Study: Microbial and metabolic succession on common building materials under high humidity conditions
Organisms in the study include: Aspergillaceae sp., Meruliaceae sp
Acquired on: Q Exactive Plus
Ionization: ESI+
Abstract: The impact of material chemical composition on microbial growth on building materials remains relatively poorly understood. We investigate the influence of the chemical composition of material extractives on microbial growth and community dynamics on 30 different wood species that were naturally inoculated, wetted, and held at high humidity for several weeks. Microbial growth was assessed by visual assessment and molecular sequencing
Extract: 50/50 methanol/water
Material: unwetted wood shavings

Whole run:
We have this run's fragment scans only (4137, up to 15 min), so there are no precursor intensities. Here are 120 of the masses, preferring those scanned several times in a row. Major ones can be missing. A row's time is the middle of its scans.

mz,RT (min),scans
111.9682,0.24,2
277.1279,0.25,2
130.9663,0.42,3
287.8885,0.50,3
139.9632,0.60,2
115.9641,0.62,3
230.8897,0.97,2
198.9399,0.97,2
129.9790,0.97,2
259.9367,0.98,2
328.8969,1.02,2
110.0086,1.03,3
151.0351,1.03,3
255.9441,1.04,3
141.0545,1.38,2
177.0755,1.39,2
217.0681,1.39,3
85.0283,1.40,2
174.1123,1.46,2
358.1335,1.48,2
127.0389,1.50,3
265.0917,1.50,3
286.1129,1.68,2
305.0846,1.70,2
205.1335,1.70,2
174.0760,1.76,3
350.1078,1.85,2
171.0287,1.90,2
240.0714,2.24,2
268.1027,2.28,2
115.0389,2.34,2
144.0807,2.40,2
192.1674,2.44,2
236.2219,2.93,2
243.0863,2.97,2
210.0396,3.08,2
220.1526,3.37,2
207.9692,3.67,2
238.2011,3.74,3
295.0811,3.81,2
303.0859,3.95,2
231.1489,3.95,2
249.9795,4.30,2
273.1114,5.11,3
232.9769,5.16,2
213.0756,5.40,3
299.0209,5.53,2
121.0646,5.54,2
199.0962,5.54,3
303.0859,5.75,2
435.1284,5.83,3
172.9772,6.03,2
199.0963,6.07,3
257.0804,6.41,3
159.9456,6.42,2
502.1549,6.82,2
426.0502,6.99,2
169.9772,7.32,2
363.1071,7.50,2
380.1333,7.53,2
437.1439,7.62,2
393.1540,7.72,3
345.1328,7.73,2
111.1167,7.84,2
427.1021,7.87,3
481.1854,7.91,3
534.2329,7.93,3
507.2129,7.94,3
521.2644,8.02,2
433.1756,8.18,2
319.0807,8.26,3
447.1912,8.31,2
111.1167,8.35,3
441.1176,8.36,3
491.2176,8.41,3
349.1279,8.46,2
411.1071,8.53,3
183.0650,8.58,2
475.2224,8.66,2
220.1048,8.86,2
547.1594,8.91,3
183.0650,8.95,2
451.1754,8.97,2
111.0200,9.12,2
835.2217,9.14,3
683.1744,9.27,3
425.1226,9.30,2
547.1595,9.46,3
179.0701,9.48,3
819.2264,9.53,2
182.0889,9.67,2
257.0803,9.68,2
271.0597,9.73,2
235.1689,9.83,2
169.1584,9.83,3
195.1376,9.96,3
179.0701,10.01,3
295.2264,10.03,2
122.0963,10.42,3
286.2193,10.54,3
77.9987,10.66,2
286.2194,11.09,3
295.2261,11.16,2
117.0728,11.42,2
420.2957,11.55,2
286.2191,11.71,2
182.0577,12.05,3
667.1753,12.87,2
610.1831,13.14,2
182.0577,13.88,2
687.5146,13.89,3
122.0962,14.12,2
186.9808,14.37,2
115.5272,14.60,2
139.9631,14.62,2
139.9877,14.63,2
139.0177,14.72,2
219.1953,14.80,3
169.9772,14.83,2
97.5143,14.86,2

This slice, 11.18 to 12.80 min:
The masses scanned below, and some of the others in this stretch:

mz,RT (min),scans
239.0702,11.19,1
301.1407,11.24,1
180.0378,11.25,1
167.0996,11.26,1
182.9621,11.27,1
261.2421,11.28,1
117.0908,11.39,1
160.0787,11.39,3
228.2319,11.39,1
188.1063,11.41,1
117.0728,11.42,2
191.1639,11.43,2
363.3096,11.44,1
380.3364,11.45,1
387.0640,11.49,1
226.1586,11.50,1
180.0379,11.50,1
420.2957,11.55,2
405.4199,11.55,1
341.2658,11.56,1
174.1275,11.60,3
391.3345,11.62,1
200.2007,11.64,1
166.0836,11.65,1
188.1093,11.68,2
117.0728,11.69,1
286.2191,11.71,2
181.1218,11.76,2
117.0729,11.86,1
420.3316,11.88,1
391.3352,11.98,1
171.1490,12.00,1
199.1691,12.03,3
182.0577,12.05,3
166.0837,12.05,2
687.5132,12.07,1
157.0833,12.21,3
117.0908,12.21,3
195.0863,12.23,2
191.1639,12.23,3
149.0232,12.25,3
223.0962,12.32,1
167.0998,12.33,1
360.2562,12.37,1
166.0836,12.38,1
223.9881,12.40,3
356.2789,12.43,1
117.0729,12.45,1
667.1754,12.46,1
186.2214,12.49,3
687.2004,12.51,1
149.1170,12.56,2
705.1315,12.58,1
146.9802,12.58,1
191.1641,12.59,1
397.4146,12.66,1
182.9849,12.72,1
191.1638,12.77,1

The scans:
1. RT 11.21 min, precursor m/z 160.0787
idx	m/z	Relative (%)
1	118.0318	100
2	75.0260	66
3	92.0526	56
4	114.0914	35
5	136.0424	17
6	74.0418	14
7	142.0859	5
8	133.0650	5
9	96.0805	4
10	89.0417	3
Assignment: Tentative composition C7H14NOS+. Estimated probability 0.57.
Assigned peaks:
118.0318 = C4H8NOS+ (C3H6 lost)
114.0914 = C6H12NO+ (CH2S lost)
96.0805 = C6H10N+ (CH4OS lost)
92.0526 = C3H10NS+ (C4H4O lost)
75.0260 = C3H7S+ (C4H7NO lost)

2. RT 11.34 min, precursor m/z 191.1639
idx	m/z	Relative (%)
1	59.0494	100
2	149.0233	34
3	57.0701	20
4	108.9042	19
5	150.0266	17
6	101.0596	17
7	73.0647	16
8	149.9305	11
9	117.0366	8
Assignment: Ion C10H23O3+, likely [M+H]+ of C10H22O3; structure open. Estimated probability 0.97. Likely class: Organooxygen compounds.
Assigned peaks:
101.0596 = C5H9O2+
73.0647 = C4H9O+ (C6H14O2 lost)
59.0494 = C3H7O+ (C7H16O2 lost)
57.0701 = C4H9+ (C6H14O3 lost)
Ranked candidates for C10H22O3 [M+H]+:
1-(1-butoxypropan-2-yloxy)propan-2-ol, CCCCOCC(C)OCC(C)O: 17%
3-(3-butoxypropoxy)propan-1-ol, CCCCOCCCOCCCO (in silico): 3%
not listed: 80%

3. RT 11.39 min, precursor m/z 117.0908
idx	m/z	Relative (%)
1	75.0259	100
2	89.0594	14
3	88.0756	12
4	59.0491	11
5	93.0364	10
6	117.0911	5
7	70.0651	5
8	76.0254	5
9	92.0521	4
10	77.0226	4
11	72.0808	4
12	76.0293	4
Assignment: The ion is C6H13O2+. Possibly formed in the source. Some main peaks are unassigned, so the spectrum may be mixed.

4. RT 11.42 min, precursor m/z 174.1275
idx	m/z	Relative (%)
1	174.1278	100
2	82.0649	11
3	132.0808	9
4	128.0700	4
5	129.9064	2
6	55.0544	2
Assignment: The ion is C12H16N+. Estimated probability 0.98.
Assigned peaks:
174.1278 = precursor
132.0808 = C9H10N+ (C3H6 lost)
82.0649 = C5H8N+ (C7H8 lost)
55.0544 = C4H7+ (C8H9N lost)

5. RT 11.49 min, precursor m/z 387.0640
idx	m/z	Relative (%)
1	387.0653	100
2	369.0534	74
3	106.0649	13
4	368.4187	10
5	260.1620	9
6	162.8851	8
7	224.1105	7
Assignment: Ion C18H15N2O6S+, likely [M+H]+ of C18H14N2O6S; structure open. Estimated probability 0.91. Likely class: Naphthalenes. A better scan would help confirm this.
Assigned peaks:
387.0653 = precursor
369.0534 = C18H13N2O5S+ (H2O lost)
106.0649 = C7H8N+
Ranked candidates for C18H14N2O6S [M+H]+:
Cc1ccc(N=Nc2c(O)c(C(=O)O)cc3ccccc23)c(S(=O)(=O)O)c1: 41%
Cc1ccccc1N=Nc1c(O)c(C(=O)O)cc2cc(S(=O)(=O)O)ccc12 (in silico): 6%
not listed: 53%

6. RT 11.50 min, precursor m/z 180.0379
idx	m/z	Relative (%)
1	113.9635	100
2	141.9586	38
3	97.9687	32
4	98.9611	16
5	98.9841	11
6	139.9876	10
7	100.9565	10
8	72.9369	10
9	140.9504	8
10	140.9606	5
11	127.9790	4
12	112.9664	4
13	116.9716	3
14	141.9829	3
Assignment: Reads as inorganic or metal-containing ion. Estimated probability 0.80.

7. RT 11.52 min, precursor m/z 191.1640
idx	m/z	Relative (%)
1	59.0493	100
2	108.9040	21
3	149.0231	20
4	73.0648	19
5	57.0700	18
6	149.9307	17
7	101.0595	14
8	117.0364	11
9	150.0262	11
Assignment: Ion C10H23O3+, likely [M+H]+ of C10H22O3; structure open. Estimated probability 0.97. Likely class: Organooxygen compounds.
Assigned peaks:
101.0595 = C5H9O2+
73.0648 = C4H9O+ (C6H14O2 lost)
59.0493 = C3H7O+ (C7H16O2 lost)
57.0700 = C4H9+ (C6H14O3 lost)
Ranked candidates for C10H22O3 [M+H]+:
1-(1-butoxypropan-2-yloxy)propan-2-ol, CCCCOCC(C)OCC(C)O: 17%
3-(3-butoxypropoxy)propan-1-ol, CCCCOCCCOCCCO (in silico): 3%
not listed: 80%

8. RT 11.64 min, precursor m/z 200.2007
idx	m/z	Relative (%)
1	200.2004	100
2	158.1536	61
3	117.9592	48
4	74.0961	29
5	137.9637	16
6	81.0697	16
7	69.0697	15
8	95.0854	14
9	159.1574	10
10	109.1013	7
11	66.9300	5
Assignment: Ion C12H26NO+, likely [M+H]+ of C12H25NO; structure open. Estimated probability 0.97. Likely class: Fatty Acyls.
Assigned peaks:
200.2004 = precursor
158.1536 = C9H20NO+ (C3H6 lost)
109.1013 = C8H13+
95.0854 = C7H11+
81.0697 = C6H9+
74.0961 = C4H12N+ (C8H14O lost)
69.0697 = C5H9+ (C7H17NO lost)

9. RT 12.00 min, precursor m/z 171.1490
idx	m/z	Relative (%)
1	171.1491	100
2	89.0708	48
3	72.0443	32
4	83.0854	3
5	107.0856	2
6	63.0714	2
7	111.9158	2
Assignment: Ion C9H19N2O+, likely [M+H]+ of C9H18N2O; structure open. Estimated probability 0.89.
Assigned peaks:
171.1491 = precursor
107.0856 = C8H11+
89.0708 = C3H9N2O+ (C6H10 lost)
83.0854 = C6H11+ (C3H8N2O lost)
72.0443 = C3H6NO+ (C6H13N lost)
Ranked candidates for C9H18N2O [M+H]+:
3-Cyclohexyl-1,1-dimethylurea, CN(C)C(=O)NC1CCCCC1: 14%
not listed: 86%

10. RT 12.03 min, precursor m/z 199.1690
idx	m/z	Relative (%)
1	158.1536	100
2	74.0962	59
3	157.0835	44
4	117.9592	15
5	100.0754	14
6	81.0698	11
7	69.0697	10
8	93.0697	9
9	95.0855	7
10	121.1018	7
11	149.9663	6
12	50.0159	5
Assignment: Ion C12H23O2+, likely [M+H]+ of C12H22O2; structure open. Some main peaks are unassigned, so the spectrum may be mixed.

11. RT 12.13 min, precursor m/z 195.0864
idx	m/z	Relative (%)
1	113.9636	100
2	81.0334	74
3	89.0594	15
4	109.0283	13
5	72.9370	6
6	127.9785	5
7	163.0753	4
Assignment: The ion is C7H15O6+. Estimated probability 1.00. Likely class: Organooxygen compounds.
Assigned peaks:
109.0283 = C6H5O2+
89.0594 = C4H9O2+ (C3H6O4 lost)
81.0334 = C5H5O+

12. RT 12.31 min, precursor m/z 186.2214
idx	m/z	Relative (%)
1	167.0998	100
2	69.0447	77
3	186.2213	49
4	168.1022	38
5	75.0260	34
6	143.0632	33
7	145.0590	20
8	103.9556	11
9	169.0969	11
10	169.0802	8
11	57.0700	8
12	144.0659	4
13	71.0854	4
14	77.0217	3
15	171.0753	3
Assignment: Tentative composition C12H28N+. This spectrum alone may not be enough to confirm it. Some main peaks are unassigned, so the spectrum may be mixed.

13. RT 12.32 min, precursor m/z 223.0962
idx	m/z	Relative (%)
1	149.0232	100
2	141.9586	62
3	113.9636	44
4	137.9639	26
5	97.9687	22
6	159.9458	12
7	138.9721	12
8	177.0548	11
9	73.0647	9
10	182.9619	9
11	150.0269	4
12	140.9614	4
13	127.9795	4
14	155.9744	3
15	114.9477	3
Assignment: [M+H]+ of C12H14O4; best candidate, uncertain: Diethyl phthalate, CCOC(=O)c1ccccc1C(=O)OCC. Some main peaks are unassigned, so the spectrum may be mixed.

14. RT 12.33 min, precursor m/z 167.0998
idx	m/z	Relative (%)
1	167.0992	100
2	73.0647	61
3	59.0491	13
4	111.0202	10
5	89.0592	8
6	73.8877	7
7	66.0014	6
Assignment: Not annotated.

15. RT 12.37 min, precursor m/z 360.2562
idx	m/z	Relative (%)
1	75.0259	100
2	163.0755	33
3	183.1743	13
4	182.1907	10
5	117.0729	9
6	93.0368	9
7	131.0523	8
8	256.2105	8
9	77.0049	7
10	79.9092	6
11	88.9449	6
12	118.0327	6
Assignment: Tentative composition C19H38NO3S+. Another ion of the same compound would help confirm this. Estimated probability 0.61.
Assigned peaks:
183.1743 = C12H23O+ (C7H15NO2S lost)
182.1907 = C12H24N+ (C7H14O3S lost)
163.0755 = C10H11O2+
131.0523 = C6H11OS+
118.0327 = C4H8NOS+
117.0729 = C6H13S+
93.0368 = C3H9OS+
77.0049 = C2H5OS+
75.0259 = C3H7S+

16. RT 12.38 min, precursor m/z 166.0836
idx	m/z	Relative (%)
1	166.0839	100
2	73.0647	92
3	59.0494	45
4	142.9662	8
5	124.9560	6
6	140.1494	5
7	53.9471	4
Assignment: Ion C7H13NNaO2+, likely [M+Na]+ of C7H13NO2; structure open. Another ion of the same compound would help confirm this. Estimated probability 0.81.
Assigned peaks:
166.0839 = precursor
73.0647 = C4H9O+ (C3H4NNaO lost)
59.0494 = C3H7O+ (C4H6NNaO lost)

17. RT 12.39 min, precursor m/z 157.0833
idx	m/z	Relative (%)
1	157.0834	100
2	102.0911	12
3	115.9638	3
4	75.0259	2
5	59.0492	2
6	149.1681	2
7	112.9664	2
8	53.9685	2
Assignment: The ion is C6H14NaO3+. Another ion of the same compound would help confirm this.

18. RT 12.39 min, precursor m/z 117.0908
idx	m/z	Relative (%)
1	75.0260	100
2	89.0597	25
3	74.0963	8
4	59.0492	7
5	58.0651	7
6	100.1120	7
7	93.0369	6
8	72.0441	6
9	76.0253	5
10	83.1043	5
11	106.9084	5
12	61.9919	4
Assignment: The ion is C6H13O2+. A better scan would help confirm this. Some main peaks are unassigned, so the spectrum may be mixed.

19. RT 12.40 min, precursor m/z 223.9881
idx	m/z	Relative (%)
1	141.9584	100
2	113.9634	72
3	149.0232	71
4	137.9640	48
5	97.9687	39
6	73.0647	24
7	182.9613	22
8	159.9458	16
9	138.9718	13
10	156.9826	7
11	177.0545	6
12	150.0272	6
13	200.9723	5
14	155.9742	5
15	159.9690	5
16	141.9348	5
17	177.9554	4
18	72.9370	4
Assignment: Reads as inorganic or metal-containing ion. Estimated probability 0.80.

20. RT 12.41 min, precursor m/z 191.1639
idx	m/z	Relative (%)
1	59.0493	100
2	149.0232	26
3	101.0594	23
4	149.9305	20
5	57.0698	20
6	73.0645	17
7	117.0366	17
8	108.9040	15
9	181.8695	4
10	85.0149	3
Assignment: Ion C10H23O3+, likely [M+H]+ of C10H22O3; structure open. Estimated probability 0.97. Likely class: Organooxygen compounds.
Assigned peaks:
101.0594 = C5H9O2+
73.0645 = C4H9O+ (C6H14O2 lost)
59.0493 = C3H7O+ (C7H16O2 lost)
57.0698 = C4H9+ (C6H14O3 lost)
Ranked candidates for C10H22O3 [M+H]+:
1-(1-butoxypropan-2-yloxy)propan-2-ol, CCCCOCC(C)OCC(C)O: 17%
3-(3-butoxypropoxy)propan-1-ol, CCCCOCCCOCCCO (in silico): 3%
not listed: 80%

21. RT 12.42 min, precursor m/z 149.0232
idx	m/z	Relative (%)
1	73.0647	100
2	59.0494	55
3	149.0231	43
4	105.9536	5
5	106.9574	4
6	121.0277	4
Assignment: The ion is C8H5O3+. A better scan would help confirm this. Some main peaks are unassigned, so the spectrum may be mixed.

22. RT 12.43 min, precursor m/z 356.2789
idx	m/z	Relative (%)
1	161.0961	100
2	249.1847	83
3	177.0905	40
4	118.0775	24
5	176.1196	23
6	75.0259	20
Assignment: [M+NH4]+ of C20H34O4; best candidate, uncertain: 1,4-bis(2-tert-butylperoxypropan-2-yl)benzene, CC(C)(C)OOC(C)(C)c1ccc(C(C)(C)OOC(C)(C)C)cc1. Estimated probability 0.56.
Assigned peaks:
177.0905 = C11H13O2+
176.1196 = C12H16O+•
161.0961 = C11H13O+
118.0775 = C9H10+•
Ranked candidates for C20H34O4 [M+NH4]+:
1,4-bis(2-tert-butylperoxypropan-2-yl)benzene, CC(C)(C)OOC(C)(C)c1ccc(C(C)(C)OOC(C)(C)C)cc1: 56%
not listed: 44%

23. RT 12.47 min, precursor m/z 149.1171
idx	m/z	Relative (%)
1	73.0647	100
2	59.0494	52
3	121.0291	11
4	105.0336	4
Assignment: Ion C7H17O3+, likely [M+H]+ of C7H16O3; structure open. Estimated probability 0.98. Likely class: Organooxygen compounds.
Assigned peaks:
73.0647 = C4H9O+ (C3H8O2 lost)
59.0494 = C3H7O+ (C4H10O2 lost)
Ranked candidates for C7H16O3 [M+H]+:
1-(1-methoxypropan-2-yloxy)propan-2-ol, COCC(C)OCC(C)O: 21%
2-(2-methoxypropoxy)propan-1-ol, COC(C)COC(C)CO: 3%
not listed: 76%

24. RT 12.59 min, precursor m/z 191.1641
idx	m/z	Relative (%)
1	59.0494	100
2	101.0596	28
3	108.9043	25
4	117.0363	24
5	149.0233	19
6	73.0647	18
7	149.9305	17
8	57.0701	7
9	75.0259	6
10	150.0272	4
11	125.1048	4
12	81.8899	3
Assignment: Ion C10H23O3+, likely [M+H]+ of C10H22O3; structure open. Estimated probability 0.97. Likely class: Organooxygen compounds.
Assigned peaks:
101.0596 = C5H9O2+
73.0647 = C4H9O+ (C6H14O2 lost)
59.0494 = C3H7O+ (C7H16O2 lost)
57.0701 = C4H9+ (C6H14O3 lost)
Ranked candidates for C10H22O3 [M+H]+:
1-(1-butoxypropan-2-yloxy)propan-2-ol, CCCCOCC(C)OCC(C)O: 17%
3-(3-butoxypropoxy)propan-1-ol, CCCCOCCCOCCCO (in silico): 3%
not listed: 80%

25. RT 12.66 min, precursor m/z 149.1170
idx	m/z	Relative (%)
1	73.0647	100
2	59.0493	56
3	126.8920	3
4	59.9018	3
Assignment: Ion C7H17O3+, likely [M+H]+ of C7H16O3; structure open. Estimated probability 0.97. Likely class: Organooxygen compounds.
Assigned peaks:
73.0647 = C4H9O+ (C3H8O2 lost)
59.0493 = C3H7O+ (C4H10O2 lost)
Ranked candidates for C7H16O3 [M+H]+:
1-(1-methoxypropan-2-yloxy)propan-2-ol, COCC(C)OCC(C)O: 21%
2-(2-methoxypropoxy)propan-1-ol, COC(C)COC(C)CO: 3%
not listed: 76%

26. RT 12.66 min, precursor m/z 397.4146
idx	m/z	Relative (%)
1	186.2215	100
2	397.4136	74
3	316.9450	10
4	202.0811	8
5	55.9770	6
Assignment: The ion is C25H53N2O+. Estimated probability 0.97. Likely class: Organic carbonic acids and derivatives.
Assigned peaks:
397.4136 = precursor
186.2215 = C12H28N+
Ranked candidates for C25H52N2O [M+H]+:
1,3-didodecylurea, CCCCCCCCCCCCNC(=O)NCCCCCCCCCCCC: 26%
not listed: 74%

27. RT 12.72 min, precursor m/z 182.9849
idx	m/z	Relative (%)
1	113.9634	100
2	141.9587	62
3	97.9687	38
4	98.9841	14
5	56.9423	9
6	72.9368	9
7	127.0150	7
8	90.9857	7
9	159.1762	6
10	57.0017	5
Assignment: Reads as inorganic or metal-containing ion. Estimated probability 0.80.

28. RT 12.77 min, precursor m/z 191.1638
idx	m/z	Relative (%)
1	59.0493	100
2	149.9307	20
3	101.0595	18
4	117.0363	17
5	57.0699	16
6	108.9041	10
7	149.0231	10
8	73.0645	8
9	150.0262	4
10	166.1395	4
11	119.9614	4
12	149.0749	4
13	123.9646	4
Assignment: Ion C10H23O3+, likely [M+H]+ of C10H22O3; structure open. Estimated probability 0.97. Likely class: Organooxygen compounds.
Assigned peaks:
101.0595 = C5H9O2+
73.0645 = C4H9O+ (C6H14O2 lost)
59.0493 = C3H7O+ (C7H16O2 lost)
57.0699 = C4H9+ (C6H14O3 lost)
Ranked candidates for C10H22O3 [M+H]+:
1-(1-butoxypropan-2-yloxy)propan-2-ol, CCCCOCC(C)OCC(C)O: 17%
3-(3-butoxypropoxy)propan-1-ol, CCCCOCCCOCCCO (in silico): 3%
not listed: 80%

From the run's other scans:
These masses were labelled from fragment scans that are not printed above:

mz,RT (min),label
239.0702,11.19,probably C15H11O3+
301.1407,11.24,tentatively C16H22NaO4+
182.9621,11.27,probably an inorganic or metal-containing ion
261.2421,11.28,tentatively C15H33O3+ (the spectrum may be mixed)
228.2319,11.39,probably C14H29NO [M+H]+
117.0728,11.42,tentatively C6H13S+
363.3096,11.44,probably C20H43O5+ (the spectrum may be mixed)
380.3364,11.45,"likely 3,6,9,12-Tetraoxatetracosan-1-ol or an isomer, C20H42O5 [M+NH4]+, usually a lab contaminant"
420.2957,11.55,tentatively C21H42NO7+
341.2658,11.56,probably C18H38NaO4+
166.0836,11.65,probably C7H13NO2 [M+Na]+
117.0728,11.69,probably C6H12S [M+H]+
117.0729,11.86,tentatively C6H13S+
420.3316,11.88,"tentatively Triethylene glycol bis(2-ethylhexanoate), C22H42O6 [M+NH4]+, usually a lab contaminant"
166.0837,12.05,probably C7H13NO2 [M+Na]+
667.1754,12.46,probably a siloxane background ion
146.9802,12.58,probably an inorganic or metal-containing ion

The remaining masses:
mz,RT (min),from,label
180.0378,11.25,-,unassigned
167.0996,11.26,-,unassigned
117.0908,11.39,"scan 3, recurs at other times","probably C6H13O2+ (the spectrum may be mixed) (perhaps background, or a peak's tail)"
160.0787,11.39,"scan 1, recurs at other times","tentatively C7H14NOS+ (perhaps background, or a peak's tail)"
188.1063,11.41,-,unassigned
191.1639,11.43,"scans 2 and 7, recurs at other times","probably C10H22O3 [M+H]+ (perhaps background, or a peak's tail)"
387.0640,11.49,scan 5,probably C18H14N2O6S [M+H]+
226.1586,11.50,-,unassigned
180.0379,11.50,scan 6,probably an inorganic or metal-containing ion
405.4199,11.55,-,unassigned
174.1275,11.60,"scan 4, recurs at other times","C12H16N+ (perhaps background, or a peak's tail)"
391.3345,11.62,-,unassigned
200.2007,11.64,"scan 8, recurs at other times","probably C12H25NO [M+H]+ (perhaps background, or a peak's tail)"
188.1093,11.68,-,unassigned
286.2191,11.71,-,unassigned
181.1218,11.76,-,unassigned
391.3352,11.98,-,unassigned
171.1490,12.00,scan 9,probably C9H18N2O [M+H]+
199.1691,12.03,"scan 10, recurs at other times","probably C12H22O2 [M+H]+ (the spectrum may be mixed) (perhaps background, or a peak's tail)"
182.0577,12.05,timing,probably [M+K]+ of the molecule that gives 166.0837 (C7H13NO2)
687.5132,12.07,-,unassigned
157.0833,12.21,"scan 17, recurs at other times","probably C6H14NaO3+ (perhaps background, or a peak's tail)"
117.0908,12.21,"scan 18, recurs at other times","probably C6H13O2+ (the spectrum may be mixed) (perhaps background, or a peak's tail)"
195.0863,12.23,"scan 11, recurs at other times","C7H15O6+ (perhaps background, or a peak's tail)"
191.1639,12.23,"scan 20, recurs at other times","probably C10H22O3 [M+H]+ (perhaps background, or a peak's tail)"
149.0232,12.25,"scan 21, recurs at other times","probably C8H5O3+ (the spectrum may be mixed) (perhaps background, or a peak's tail)"
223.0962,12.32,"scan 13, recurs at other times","tentatively Diethyl phthalate, C12H14O4 [M+H]+ (the spectrum may be mixed), usually a lab contaminant (perhaps background, or a peak's tail)"
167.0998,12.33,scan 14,unassigned
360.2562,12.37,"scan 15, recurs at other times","tentatively C19H38NO3S+ (perhaps background, or a peak's tail)"
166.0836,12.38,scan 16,probably C7H13NO2 [M+Na]+
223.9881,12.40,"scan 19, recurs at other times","probably an inorganic or metal-containing ion (perhaps background, or a peak's tail)"
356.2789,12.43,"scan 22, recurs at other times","tentatively 1,4-bis(2-tert-butylperoxypropan-2-yl)benzene, C20H34O4 [M+NH4]+, usually a lab contaminant (perhaps background, or a peak's tail)"
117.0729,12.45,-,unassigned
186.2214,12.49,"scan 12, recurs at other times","tentatively C12H28N+ (the spectrum may be mixed) (perhaps background, or a peak's tail)"
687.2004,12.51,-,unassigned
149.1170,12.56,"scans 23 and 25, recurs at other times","probably C7H16O3 [M+H]+ (perhaps background, or a peak's tail)"
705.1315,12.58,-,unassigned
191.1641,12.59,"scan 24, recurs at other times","probably C10H22O3 [M+H]+ (perhaps background, or a peak's tail)"
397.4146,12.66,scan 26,C25H53N2O+
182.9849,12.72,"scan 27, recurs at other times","probably an inorganic or metal-containing ion (perhaps background, or a peak's tail)"
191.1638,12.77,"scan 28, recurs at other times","probably C10H22O3 [M+H]+ (perhaps background, or a peak's tail)"

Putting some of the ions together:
- At 12.05 min, 2 masses probably come from one molecule, C7H13NO2: 166.0837 [M+Na]+ and 182.0577 [M+K]+.